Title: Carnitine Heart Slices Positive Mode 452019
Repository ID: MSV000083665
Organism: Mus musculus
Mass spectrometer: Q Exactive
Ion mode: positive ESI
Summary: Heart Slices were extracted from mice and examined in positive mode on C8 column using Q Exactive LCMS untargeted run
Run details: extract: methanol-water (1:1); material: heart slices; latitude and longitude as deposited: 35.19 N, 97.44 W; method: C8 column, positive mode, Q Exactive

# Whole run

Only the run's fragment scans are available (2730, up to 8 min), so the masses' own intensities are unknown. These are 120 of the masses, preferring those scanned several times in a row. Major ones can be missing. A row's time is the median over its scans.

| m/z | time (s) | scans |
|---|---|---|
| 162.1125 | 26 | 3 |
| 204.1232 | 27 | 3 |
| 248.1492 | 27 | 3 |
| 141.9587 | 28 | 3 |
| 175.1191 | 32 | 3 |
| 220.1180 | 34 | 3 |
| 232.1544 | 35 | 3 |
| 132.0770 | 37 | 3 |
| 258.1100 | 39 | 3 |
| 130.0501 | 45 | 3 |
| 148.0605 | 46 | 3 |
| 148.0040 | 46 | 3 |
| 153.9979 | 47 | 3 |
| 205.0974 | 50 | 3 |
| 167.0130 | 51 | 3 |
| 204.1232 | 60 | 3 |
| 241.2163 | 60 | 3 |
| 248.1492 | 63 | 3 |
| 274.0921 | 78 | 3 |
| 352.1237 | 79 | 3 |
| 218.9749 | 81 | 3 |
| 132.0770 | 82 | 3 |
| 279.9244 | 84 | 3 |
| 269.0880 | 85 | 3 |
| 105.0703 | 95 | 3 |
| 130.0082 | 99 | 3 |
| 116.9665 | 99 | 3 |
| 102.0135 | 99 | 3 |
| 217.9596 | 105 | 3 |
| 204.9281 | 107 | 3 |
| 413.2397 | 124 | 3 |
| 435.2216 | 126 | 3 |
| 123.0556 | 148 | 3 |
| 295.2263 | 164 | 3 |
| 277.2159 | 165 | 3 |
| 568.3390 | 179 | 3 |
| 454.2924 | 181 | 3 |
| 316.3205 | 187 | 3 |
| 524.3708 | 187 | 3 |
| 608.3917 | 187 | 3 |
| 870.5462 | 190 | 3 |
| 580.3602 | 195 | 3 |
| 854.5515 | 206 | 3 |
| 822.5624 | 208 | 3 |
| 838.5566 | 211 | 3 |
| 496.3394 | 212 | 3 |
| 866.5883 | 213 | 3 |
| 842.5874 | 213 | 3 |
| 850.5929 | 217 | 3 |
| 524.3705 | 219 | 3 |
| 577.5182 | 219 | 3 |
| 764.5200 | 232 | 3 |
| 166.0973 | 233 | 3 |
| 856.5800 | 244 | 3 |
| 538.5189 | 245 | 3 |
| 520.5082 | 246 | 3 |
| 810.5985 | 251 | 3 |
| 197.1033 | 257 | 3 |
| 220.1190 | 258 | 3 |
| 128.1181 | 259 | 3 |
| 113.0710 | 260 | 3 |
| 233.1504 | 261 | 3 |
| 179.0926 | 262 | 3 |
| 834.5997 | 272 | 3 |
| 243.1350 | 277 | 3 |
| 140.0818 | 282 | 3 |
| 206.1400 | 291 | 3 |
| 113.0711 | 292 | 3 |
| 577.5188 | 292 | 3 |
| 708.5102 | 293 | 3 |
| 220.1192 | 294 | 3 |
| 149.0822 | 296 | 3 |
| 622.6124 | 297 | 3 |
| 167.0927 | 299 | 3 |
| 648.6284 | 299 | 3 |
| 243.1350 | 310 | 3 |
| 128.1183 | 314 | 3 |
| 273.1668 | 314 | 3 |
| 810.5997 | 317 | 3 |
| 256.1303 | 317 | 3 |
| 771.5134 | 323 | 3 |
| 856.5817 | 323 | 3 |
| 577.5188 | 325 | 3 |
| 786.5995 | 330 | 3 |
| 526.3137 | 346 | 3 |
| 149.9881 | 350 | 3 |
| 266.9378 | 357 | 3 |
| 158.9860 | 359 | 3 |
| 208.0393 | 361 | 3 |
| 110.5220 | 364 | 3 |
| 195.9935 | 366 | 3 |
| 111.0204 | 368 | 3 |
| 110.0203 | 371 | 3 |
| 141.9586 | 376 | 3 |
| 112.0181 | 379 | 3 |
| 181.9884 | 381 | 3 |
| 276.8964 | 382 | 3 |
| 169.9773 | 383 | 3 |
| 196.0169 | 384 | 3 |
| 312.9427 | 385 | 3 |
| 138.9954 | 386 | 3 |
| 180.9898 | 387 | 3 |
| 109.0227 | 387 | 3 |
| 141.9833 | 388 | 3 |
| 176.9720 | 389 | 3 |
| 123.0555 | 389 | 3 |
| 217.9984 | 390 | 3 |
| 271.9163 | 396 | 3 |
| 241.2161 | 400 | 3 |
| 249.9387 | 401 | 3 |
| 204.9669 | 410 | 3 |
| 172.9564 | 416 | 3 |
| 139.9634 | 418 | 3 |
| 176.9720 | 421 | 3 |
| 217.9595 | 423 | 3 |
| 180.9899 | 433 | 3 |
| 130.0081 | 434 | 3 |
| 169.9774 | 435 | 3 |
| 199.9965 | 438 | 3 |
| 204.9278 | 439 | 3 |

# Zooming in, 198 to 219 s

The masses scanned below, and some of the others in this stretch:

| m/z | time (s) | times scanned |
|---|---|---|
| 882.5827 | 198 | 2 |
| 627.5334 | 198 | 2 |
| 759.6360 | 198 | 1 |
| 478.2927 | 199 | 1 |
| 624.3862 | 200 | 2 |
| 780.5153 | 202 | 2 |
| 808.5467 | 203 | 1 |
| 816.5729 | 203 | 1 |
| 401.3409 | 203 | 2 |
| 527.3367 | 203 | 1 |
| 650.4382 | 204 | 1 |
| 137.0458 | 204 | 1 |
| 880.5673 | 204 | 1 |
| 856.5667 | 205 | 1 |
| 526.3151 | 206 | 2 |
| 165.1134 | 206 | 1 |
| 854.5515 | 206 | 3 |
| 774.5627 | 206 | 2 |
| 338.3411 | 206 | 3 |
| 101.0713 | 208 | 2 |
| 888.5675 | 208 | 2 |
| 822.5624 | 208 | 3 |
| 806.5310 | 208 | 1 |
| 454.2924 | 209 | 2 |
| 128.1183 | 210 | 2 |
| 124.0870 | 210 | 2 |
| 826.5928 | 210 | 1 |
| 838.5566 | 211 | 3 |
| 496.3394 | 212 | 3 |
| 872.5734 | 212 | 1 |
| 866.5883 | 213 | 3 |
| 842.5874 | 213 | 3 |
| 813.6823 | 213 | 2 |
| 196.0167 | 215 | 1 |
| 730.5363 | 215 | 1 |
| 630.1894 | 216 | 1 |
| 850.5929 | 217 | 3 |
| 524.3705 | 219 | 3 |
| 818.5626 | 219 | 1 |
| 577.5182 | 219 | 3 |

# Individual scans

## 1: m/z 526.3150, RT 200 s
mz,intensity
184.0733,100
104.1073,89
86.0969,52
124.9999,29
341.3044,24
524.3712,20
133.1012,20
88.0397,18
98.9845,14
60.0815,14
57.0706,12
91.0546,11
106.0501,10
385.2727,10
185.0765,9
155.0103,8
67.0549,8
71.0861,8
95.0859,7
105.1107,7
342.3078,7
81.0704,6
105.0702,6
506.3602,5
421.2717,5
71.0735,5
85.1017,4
Likely the lipid LPS 18:0 (C24H48NO9P, [M+H]+). (p = 0.85).
Annotated peaks: 57.0706: C4H9+; 60.0815: C3H10N+; 67.0549: C5H7+; 71.0861: C5H11+; 81.0704: C6H9+; 85.1017: C6H13+; 86.0969: C5H12N+; 88.0397: C3H6NO2+; 91.0546: C7H7+; 95.0859: C7H11+; 98.9845: H4O4P+; 104.1073: C5H14NO+; 105.0702: C8H9+; 106.0501: C3H8NO3+; 124.9999: C2H6O4P+; 133.1012: C10H13+; 155.0103: C3H8O5P+; 184.0733: C5H15NO4P+; 385.2727: C18H42O6P+; 421.2717: C21H42O6P+

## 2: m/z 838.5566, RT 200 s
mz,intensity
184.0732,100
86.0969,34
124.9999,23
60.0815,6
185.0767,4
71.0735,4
Ion formula probably C44H82NNaO10P+. (p = 0.78). Likely class: Glycerophospholipids. Another ion of the same compound would help confirm this.
Annotated peaks: 60.0815: C3H10N+; 86.0969: C5H12N+

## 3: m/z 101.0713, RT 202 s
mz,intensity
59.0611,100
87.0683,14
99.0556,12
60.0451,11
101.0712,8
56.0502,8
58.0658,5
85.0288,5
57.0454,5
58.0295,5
C4H9N2O+; most likely C4H8N2O as [M+H]+. No structure assigned. (p = 0.82).
Annotated peaks: 56.0502: C3H6N+ (loss of CH3NO); 57.0454: C2H5N2+ (loss of C2H4O); 58.0295: C2H4NO+ (loss of C2H5N); 58.0658: C3H8N+ (loss of HNCO); 59.0611: C2H7N2+ (loss of C2H2O); 60.0451: C2H6NO+ (loss of C2H3N); 101.0712: C4H9N2O+ precursor

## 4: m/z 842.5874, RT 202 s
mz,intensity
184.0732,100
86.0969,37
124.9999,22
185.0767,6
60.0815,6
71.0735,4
Tentatively the lipid PC 38:4;O2 (C46H84NO10P, [M+H]+). (p = 0.69).
Annotated peaks: 60.0815: C3H10N+; 86.0969: C5H12N+; 124.9999: C2H6O4P+; 184.0732: C5H15NO4P+

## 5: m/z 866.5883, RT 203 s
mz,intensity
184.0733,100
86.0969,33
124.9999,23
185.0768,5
Tentatively the lipid PC 40:6;O2 (C48H84NO10P, [M+H]+). (p = 0.70).
Annotated peaks: 86.0969: C5H12N+; 124.9999: C2H6O4P+; 184.0733: C5H15NO4P+

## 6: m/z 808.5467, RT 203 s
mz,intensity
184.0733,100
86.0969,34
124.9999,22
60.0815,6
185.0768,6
Ion formula probably C45H79NO9P+.
Annotated peaks: 60.0815: C3H10N+; 86.0969: C5H12N+; 124.9999: C2H6O4P+; 184.0733: C5H15NO4P+

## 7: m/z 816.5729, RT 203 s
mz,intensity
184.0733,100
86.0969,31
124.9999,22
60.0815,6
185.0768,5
Ion formula probably C44H83NO10P+. (p = 0.81). Likely class: Glycerophospholipids.
Annotated peaks: 60.0815: C3H10N+; 86.0969: C5H12N+; 124.9999: C2H6O4P+; 184.0733: C5H15NO4P+

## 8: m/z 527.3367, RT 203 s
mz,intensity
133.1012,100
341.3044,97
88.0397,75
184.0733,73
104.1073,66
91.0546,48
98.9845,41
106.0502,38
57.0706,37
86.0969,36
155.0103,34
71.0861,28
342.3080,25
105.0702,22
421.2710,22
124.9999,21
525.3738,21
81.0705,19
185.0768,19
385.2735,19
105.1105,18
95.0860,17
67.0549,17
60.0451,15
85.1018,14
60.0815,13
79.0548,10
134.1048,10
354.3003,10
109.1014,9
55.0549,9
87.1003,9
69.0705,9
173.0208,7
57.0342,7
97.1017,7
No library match. No formula scored well. Fragments with one fitting formula: 133.1012 C10H13+, 109.1014 C8H13+, 106.0502 C3H8NO3+, 105.0702 C8H9+, 104.1073 C5H14NO+, 97.1017 C7H13+, 95.0860 C7H11+, 91.0546 C7H7+, 88.0397 C3H6NO2+, 86.0969 C5H12N+, 85.1018 C6H13+, 81.0705 C6H9+, 79.0548 C6H7+, 71.0861 C5H11+, 69.0705 C5H9+, 67.0549 C5H7+, 60.0815 C3H10N+, 60.0451 C2H6NO+, 57.0706 C4H9+, 57.0342 C3H5O+, 55.0549 C4H7+.

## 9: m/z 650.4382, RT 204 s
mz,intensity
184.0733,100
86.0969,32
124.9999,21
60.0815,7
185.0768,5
Tentatively the lipid PC 25:1;O (C33H65NO9P, [M]+). (p = 0.69).
Annotated peaks: 60.0815: C3H10N+; 86.0969: C5H12N+; 124.9999: C2H6O4P+; 184.0733: C5H15NO4P+

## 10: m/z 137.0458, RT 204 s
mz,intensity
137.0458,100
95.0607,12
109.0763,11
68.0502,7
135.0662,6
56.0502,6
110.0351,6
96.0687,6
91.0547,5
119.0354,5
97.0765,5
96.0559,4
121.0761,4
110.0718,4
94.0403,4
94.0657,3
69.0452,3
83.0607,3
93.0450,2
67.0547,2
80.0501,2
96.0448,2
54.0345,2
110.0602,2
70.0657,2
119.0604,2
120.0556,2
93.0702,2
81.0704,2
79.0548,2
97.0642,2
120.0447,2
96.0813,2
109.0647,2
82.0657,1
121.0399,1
C5H5N4O+; most likely C5H4N4O as [M+H]+. No structure assigned.

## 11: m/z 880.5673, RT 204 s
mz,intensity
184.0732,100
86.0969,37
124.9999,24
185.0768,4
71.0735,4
Ion formula probably C46H84NNaO11P+. (p = 0.77). Likely class: Glycerophospholipids. Another ion of the same compound would help confirm this.
Annotated peaks: 86.0969: C5H12N+

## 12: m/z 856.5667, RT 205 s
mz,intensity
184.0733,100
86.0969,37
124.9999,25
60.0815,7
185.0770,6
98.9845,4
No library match. No formula scored well. Fragments with one fitting formula: 86.0969 C5H12N+, 60.0815 C3H10N+.

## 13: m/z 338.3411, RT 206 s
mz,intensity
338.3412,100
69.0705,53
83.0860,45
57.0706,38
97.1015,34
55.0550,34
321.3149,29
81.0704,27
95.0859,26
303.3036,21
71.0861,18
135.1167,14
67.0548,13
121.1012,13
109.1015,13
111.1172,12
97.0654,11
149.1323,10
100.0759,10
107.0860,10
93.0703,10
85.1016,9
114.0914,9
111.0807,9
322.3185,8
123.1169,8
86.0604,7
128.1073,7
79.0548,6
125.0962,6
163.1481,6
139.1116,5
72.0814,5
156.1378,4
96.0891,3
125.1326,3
C22H44NO+; most likely C22H43NO as [M+H]+. No structure assigned. (p = 0.93). Likely class: Fatty Acyls.
Annotated peaks: 55.0550: C4H7+; 57.0706: C4H9+; 67.0548: C5H7+; 69.0705: C5H9+; 71.0861: C5H11+; 72.0814: C4H10N+; 79.0548: C6H7+; 81.0704: C6H9+; 83.0860: C6H11+; 85.1016: C6H13+; 86.0604: C4H8NO+; 93.0703: C7H9+; 95.0859: C7H11+; 97.0654: C6H9O+; 97.1015: C7H13+; 100.0759: C5H10NO+; 107.0860: C8H11+; 109.1015: C8H13+; 111.0807: C7H11O+; 111.1172: C8H15+; 114.0914: C6H12NO+; 121.1012: C9H13+; 123.1169: C9H15+; 125.0962: C8H13O+; 125.1326: C9H17+; 128.1073: C7H14NO+; 135.1167: C10H15+; 139.1116: C9H15O+; 149.1323: C11H17+; 156.1378: C9H18NO+; 163.1481: C12H19+; 321.3149: C22H41O+ (loss of NH3); 338.3412: C22H44NO+ precursor

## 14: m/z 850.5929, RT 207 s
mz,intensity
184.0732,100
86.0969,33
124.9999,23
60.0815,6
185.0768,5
Tentatively the lipid PC 40:6;O (C48H84NO9P, [M+H]+). (p = 0.68).
Annotated peaks: 60.0815: C3H10N+; 86.0969: C5H12N+; 124.9999: C2H6O4P+; 184.0732: C5H15NO4P+

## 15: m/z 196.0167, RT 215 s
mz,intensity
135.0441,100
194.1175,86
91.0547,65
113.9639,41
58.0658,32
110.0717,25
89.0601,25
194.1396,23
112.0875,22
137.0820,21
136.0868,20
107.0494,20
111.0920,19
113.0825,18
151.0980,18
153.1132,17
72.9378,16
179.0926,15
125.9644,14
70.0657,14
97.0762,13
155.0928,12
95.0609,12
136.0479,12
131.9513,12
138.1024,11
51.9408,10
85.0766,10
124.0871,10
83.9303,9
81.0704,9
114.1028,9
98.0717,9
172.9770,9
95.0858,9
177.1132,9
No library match. No formula scored well. Fragments with one fitting formula: 107.0494 C7H7O+, 91.0547 C7H7+.

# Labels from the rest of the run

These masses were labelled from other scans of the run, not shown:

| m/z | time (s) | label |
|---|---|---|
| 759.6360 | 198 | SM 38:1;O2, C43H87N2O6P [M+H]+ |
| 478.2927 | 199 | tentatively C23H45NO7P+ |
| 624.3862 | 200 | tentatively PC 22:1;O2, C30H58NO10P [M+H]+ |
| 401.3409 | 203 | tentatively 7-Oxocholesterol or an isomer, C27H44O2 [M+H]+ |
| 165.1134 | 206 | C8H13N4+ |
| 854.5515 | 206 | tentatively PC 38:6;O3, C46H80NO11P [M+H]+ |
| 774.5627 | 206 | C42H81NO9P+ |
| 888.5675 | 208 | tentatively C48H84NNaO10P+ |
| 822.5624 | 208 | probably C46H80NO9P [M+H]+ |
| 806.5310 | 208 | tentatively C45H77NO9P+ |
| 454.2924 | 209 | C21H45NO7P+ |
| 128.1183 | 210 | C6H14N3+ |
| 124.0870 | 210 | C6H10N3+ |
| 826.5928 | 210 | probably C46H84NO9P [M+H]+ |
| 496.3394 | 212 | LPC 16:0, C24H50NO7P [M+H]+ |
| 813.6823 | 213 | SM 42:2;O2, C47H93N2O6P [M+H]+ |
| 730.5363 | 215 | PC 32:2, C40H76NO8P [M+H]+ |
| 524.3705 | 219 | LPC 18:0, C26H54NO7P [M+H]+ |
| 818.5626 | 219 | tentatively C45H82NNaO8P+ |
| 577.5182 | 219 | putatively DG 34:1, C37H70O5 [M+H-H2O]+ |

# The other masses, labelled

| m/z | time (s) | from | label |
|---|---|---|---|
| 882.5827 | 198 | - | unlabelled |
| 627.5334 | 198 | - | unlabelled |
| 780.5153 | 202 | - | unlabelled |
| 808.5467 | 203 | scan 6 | tentatively C45H79NO9P+ |
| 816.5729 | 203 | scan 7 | tentatively C44H83NO10P+ |
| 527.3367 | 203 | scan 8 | unlabelled |
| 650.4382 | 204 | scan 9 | tentatively PC 25:1;O, C33H65NO9P [M]+ |
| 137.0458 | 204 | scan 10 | probably C5H4N4O [M+H]+ |
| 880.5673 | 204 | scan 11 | tentatively C46H84NNaO11P+ |
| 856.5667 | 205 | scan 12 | unlabelled |
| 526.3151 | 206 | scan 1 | likely LPS 18:0, C24H48NO9P [M+H]+ |
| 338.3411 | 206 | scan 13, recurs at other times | probably C22H43NO [M+H]+ (perhaps background, or a peak's tail) |
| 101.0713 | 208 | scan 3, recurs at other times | probably C4H8N2O [M+H]+ (perhaps background, or a peak's tail) |
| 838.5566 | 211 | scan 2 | tentatively C44H82NNaO10P+ |
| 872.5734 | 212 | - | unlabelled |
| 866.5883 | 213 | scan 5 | tentatively PC 40:6;O2, C48H84NO10P [M+H]+ |
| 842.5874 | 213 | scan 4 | tentatively PC 38:4;O2, C46H84NO10P [M+H]+ |
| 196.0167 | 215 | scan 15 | unlabelled |
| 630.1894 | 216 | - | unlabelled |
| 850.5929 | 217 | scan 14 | tentatively PC 40:6;O, C48H84NO9P [M+H]+ |